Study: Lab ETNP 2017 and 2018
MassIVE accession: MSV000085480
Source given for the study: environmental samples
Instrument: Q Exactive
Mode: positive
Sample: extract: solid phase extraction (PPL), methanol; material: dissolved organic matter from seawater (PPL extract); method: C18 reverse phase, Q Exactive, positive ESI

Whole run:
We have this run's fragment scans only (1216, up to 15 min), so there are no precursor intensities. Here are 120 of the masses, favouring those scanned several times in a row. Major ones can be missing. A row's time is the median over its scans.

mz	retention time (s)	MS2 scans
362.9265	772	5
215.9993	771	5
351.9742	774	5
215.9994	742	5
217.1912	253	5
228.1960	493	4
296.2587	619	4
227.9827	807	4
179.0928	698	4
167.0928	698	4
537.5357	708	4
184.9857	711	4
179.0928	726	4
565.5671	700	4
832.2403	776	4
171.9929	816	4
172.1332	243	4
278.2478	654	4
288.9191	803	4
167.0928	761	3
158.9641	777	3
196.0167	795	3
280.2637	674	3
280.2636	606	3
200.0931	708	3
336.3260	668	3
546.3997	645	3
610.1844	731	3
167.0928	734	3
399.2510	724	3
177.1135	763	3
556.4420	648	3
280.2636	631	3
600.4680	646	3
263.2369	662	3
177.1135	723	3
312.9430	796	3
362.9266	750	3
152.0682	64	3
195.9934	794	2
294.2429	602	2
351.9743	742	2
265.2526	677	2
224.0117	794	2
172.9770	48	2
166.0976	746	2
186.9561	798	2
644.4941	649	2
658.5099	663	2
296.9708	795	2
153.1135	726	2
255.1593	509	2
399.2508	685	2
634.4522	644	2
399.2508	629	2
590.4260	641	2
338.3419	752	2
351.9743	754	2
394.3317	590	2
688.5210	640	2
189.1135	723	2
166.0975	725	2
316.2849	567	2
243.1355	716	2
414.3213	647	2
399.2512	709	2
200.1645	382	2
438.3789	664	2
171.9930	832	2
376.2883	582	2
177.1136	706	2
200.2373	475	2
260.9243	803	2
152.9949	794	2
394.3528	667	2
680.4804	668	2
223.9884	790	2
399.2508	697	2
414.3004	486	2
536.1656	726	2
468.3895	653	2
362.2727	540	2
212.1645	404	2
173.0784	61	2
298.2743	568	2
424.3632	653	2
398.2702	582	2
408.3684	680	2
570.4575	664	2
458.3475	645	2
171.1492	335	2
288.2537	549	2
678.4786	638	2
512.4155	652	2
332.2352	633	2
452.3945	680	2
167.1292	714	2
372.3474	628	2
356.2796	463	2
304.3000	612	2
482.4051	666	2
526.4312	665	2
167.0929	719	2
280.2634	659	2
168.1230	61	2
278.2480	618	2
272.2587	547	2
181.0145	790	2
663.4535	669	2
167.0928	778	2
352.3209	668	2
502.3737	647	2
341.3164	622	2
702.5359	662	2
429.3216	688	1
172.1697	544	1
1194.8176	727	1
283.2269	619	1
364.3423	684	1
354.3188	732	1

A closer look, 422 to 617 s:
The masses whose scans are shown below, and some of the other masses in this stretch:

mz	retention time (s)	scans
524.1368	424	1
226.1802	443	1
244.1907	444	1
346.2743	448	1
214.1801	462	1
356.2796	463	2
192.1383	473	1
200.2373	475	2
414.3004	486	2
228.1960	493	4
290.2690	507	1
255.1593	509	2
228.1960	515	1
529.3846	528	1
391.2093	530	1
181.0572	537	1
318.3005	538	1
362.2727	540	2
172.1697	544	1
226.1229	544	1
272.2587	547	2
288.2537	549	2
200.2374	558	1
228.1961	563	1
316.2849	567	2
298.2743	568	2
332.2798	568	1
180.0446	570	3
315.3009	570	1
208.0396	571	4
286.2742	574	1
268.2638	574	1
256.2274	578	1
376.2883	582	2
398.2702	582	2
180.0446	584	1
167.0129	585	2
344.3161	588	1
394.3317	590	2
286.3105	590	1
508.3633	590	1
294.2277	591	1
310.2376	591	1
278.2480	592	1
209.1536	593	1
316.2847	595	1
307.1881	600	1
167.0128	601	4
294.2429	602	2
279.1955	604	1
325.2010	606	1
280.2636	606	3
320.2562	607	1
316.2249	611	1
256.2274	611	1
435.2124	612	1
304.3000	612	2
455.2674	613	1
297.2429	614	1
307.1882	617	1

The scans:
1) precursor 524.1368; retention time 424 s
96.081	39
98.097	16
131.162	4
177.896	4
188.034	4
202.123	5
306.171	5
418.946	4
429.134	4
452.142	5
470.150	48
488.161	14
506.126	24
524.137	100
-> Ion C20H21ClF2N9O4+; neutral C20H20ClF2N9O4, RDBE 14; structure open.
Assigned peaks:
- m/z 524.137 C20H21ClF2N9O4+ precursor
- m/z 506.126 C20H19ClF2N9O3+
- m/z 488.161 C20H20F2N9O4+
- m/z 470.150 C20H18F2N9O3+
- m/z 452.142 C19H21ClF2N7O2+
- m/z 429.134 C19H19ClFN8O+
- m/z 306.171 C18H20N5+
- m/z 98.097 C6H12N+
- m/z 96.081 C6H10N+

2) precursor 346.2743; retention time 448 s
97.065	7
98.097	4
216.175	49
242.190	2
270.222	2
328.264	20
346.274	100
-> Likely formula C22H35NO2 ([M+H]+, ion C22H36NO2+).
Assigned peaks:
- m/z 346.274 C22H36NO2+ precursor
- m/z 328.264 C22H34NO+
- m/z 270.222 C19H28N+
- m/z 242.190 C17H24N+
- m/z 216.175 C15H22N+
- m/z 98.097 C6H12N+
- m/z 97.065 C6H9O+

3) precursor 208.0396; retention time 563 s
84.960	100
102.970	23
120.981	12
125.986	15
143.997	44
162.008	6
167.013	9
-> Probably not a sample metabolite as such: calcium adduct ion, CaC7H10N3O2+.

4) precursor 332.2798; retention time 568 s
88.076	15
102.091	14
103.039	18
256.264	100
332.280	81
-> Tentative composition C18H38NO4+.
Assigned peaks:
- m/z 332.280 C18H38NO4+ precursor
- m/z 256.264 C16H34NO+
- m/z 103.039 C4H7O3+
- m/z 102.091 C5H12NO+
- m/z 88.076 C4H10NO+

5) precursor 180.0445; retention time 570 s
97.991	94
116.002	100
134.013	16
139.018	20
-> Probably not a sample metabolite as such: calcium adduct ion, CaC6H10N3O+.

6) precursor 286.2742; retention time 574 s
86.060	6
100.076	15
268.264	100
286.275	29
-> Likely formula C17H35NO2 ([M+H]+, ion C17H36NO2+).
Assigned peaks:
- m/z 286.275 C17H36NO2+ precursor
- m/z 268.264 C17H34NO+
- m/z 100.076 C5H10NO+
- m/z 86.060 C4H8NO+

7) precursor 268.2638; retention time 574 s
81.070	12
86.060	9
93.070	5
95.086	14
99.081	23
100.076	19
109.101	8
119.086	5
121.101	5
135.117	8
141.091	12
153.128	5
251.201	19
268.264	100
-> Tentative composition C17H34NO+.
Assigned peaks:
- m/z 268.264 C17H34NO+ precursor
- m/z 153.128 C10H17O+
- m/z 135.117 C10H15+
- m/z 121.101 C9H13+
- m/z 119.086 C9H11+
- m/z 109.101 C8H13+
- m/z 100.076 C5H10NO+
- m/z 99.081 C6H11O+
- m/z 95.086 C7H11+
- m/z 93.070 C7H9+
- m/z 86.060 C4H8NO+
- m/z 81.070 C6H9+

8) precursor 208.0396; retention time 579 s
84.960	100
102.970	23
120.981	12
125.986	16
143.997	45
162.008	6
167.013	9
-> Probably not a sample metabolite as such: calcium adduct ion, CaC7H10N3O2+.

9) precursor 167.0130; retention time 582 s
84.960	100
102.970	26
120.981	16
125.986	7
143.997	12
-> Reads as inorganic or metal-containing ion.

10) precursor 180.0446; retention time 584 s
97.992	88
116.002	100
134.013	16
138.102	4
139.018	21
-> Probably not a sample metabolite as such: calcium adduct ion, CaC6H10N3O+.

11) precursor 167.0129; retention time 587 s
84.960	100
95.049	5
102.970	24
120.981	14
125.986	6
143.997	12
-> Reads as inorganic or metal-containing ion.

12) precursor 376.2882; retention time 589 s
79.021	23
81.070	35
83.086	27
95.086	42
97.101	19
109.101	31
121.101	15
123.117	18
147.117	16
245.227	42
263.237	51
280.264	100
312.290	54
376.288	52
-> Tentative formulas, best first: C20H42NO3S+ 0.78. If right, neutral C20H41NO3S, [M+H]+. Under C20H42NO3S+: fragment formulas: 312.290 C19H38NO2+, 280.264 C18H34NO+, 263.237 C18H31O+, 245.227 C18H29+, 147.117 C11H15+, 123.117 C9H15+, 121.101 C9H13+, 109.101 C8H13+, 97.101 C7H13+, 95.086 C7H11+, 83.086 C6H11+, 81.070 C6H9+, 79.021 C2H7OS+. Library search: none.

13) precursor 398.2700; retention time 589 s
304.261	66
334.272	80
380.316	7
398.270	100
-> Tentative composition C20H41NNaO3S+.
Assigned peaks:
- m/z 398.270 C20H41NNaO3S+ precursor
- m/z 334.272 C19H37NNaO2+
- m/z 304.261 C18H35NNaO+

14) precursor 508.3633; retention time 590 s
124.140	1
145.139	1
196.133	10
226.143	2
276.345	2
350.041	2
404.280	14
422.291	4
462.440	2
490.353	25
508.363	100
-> Tentative composition C29H50NO6+.
Assigned peaks:
- m/z 508.363 C29H50NO6+ precursor
- m/z 490.353 C29H48NO5+
- m/z 422.291 C24H40NO5+
- m/z 404.280 C24H38NO4+
- m/z 226.143 C12H20NO3+
- m/z 196.133 C11H18NO2+

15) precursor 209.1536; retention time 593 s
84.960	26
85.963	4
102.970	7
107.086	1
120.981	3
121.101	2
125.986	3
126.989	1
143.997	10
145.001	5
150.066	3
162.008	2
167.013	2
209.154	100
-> Composition C13H21O2+; not identified further. A better scan would help confirm this.

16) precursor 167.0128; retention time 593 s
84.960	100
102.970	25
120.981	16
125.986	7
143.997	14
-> Reads as inorganic or metal-containing ion.

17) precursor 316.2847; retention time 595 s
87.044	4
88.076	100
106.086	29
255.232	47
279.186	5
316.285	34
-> Likely N,N-bis(2-hydroxyethyl)tetradecanamide, CCCCCCCCCCCCCC(=O)N(CCO)CCO or a close isomer (C18H37NO3, [M+H]+). Likely class: Fatty Acyls.
Assigned peaks:
- m/z 316.285 C18H38NO3+ precursor
- m/z 255.232 C16H31O2+
- m/z 106.086 C4H12NO2+
- m/z 88.076 C4H10NO+
- m/z 87.044 C4H7O2+

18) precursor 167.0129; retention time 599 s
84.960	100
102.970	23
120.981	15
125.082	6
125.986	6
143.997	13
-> Reads as inorganic or metal-containing ion.

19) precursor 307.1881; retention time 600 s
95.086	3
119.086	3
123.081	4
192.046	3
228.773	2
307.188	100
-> Tentative composition C16H28NaO4+.
Candidates for C16H28O4 [M+Na]+, with the chance of each:
- CC1CC2CCC(C1)C(C)(C=CC(O)C(C)(C)O)OO2: 0.14
- something else: 0.86
Assigned peaks:
- m/z 307.188 C16H28NaO4+ precursor
- m/z 123.081 C8H11O+
- m/z 119.086 C9H11+
- m/z 95.086 C7H11+

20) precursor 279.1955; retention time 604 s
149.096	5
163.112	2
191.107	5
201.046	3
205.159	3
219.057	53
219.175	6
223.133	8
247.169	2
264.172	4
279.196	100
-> Tentative composition C17H27O3+.

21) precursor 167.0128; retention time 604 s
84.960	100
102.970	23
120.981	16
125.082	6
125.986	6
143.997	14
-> Reads as inorganic or metal-containing ion.

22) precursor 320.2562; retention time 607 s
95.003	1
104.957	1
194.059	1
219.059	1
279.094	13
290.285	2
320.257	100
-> Composition C18H35NNaO2+; not identified further. This ion alone may not settle the call.

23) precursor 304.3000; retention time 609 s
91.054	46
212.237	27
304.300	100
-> Benzododecinium, CCCCCCCCCCCC[N+](C)(C)Cc1ccccc1 or a close isomer (C21H38N, [M]+). Likely class: Benzene and substituted derivatives.
Assigned peaks:
- m/z 304.300 C21H38N+ precursor
- m/z 212.237 C14H30N+
- m/z 91.054 C7H7+

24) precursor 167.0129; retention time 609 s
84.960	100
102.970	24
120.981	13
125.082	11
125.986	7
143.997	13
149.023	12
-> Reads as inorganic or metal-containing ion.

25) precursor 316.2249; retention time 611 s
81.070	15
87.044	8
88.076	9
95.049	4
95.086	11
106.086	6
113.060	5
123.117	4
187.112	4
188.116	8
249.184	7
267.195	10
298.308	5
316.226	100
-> Composition C18H31NNaO2+; not identified further. This ion alone may not settle the call.
Assigned peaks:
- m/z 316.226 C18H31NNaO2+ precursor
- m/z 249.184 C16H25O2+
- m/z 123.117 C9H15+
- m/z 113.060 C6H9O2+
- m/z 106.086 C4H12NO2+
- m/z 95.086 C7H11+
- m/z 95.049 C6H7O+
- m/z 88.076 C4H10NO+
- m/z 87.044 C4H7O2+
- m/z 81.070 C6H9+

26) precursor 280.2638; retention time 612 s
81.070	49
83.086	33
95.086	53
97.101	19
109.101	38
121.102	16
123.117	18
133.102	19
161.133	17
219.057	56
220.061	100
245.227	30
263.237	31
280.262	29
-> Composition C18H34NO+; not identified further.
Assigned peaks:
- m/z 280.262 C18H34NO+ precursor
- m/z 263.237 C18H31O+
- m/z 245.227 C18H29+
- m/z 133.102 C10H13+
- m/z 123.117 C9H15+
- m/z 121.102 C9H13+
- m/z 109.101 C8H13+
- m/z 97.101 C7H13+
- m/z 95.086 C7H11+
- m/z 83.086 C6H11+
- m/z 81.070 C6H9+

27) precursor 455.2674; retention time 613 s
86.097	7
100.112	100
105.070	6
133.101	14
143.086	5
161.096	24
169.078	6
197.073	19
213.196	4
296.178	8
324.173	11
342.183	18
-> Low-mass fragments fit 133.101 C10H13+, 105.070 C8H9+, 100.112 C6H14N+, 86.097 C5H12N+. Formula: undetermined. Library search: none.

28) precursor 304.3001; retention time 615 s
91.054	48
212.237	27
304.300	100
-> Benzododecinium, CCCCCCCCCCCC[N+](C)(C)Cc1ccccc1 or a close isomer (C21H38N, [M]+). Likely class: Benzene and substituted derivatives.
Assigned peaks:
- m/z 304.300 C21H38N+ precursor
- m/z 212.237 C14H30N+
- m/z 91.054 C7H7+

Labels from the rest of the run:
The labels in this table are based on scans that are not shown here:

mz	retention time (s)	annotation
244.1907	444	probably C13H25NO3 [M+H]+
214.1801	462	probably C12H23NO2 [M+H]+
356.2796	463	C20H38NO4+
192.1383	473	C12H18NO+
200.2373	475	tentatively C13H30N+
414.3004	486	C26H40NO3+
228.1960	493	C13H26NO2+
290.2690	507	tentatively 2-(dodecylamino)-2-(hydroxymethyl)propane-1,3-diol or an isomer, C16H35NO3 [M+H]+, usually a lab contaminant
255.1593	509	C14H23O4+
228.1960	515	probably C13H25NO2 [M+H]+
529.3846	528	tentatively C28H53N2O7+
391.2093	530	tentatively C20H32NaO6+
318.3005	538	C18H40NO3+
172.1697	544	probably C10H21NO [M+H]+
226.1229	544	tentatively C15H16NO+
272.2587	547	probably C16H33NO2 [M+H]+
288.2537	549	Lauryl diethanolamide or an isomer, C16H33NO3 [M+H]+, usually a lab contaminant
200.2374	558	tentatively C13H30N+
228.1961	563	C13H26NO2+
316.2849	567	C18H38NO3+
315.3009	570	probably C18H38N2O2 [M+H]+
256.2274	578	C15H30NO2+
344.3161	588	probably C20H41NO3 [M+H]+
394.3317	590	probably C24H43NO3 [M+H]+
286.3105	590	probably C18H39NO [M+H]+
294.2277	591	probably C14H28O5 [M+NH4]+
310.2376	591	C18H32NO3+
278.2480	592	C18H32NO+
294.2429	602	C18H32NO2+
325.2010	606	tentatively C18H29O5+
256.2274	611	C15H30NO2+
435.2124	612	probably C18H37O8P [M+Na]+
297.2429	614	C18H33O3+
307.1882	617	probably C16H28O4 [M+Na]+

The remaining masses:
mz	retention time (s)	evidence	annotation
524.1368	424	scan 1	C20H21ClF2N9O4+
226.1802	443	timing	probably [M+H-H2O]+ of the molecule that gives 244.1907 (C13H25NO3)
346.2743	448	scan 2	probably C22H35NO2 [M+H]+
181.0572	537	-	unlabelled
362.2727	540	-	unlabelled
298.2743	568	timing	probably [M+H-NH3]+ of the molecule that gives 315.3009 (C18H38N2O2)
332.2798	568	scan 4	tentatively C18H38NO4+
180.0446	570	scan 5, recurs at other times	probably a calcium adduct ion (perhaps background, or a peak's tail)
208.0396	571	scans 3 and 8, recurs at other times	probably a calcium adduct ion (perhaps background, or a peak's tail)
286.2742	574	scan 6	probably C17H35NO2 [M+H]+
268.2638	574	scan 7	tentatively C17H34NO+
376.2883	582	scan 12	unlabelled
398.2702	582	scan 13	tentatively C20H41NNaO3S+
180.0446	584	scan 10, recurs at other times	probably a calcium adduct ion (perhaps background, or a peak's tail)
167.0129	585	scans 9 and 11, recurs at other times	probably an inorganic or metal-containing ion (perhaps background, or a peak's tail)
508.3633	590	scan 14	tentatively C29H50NO6+
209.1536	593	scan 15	probably C13H21O2+
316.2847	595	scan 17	likely N,N-bis(2-hydroxyethyl)tetradecanamide or an isomer, C18H37NO3 [M+H]+, usually a lab contaminant
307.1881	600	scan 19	tentatively C16H28NaO4+
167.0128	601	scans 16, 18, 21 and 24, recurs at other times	probably an inorganic or metal-containing ion (perhaps background, or a peak's tail)
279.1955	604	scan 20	tentatively C17H27O3+
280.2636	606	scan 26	C18H34NO+
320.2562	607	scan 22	probably C18H35NNaO2+
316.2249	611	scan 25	probably C18H31NNaO2+
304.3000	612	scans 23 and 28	Benzododecinium or an isomer, C21H38N [M]+, usually a lab contaminant
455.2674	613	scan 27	unlabelled

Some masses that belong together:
- At 444 s, 2 masses probably come from one molecule, C13H25NO3: 244.1907 [M+H]+ and 226.1802 [M+H-H2O]+.
- At 570 s, 2 masses probably come from one molecule, C18H38N2O2: 315.3009 [M+H]+ and 298.2743 [M+H-NH3]+.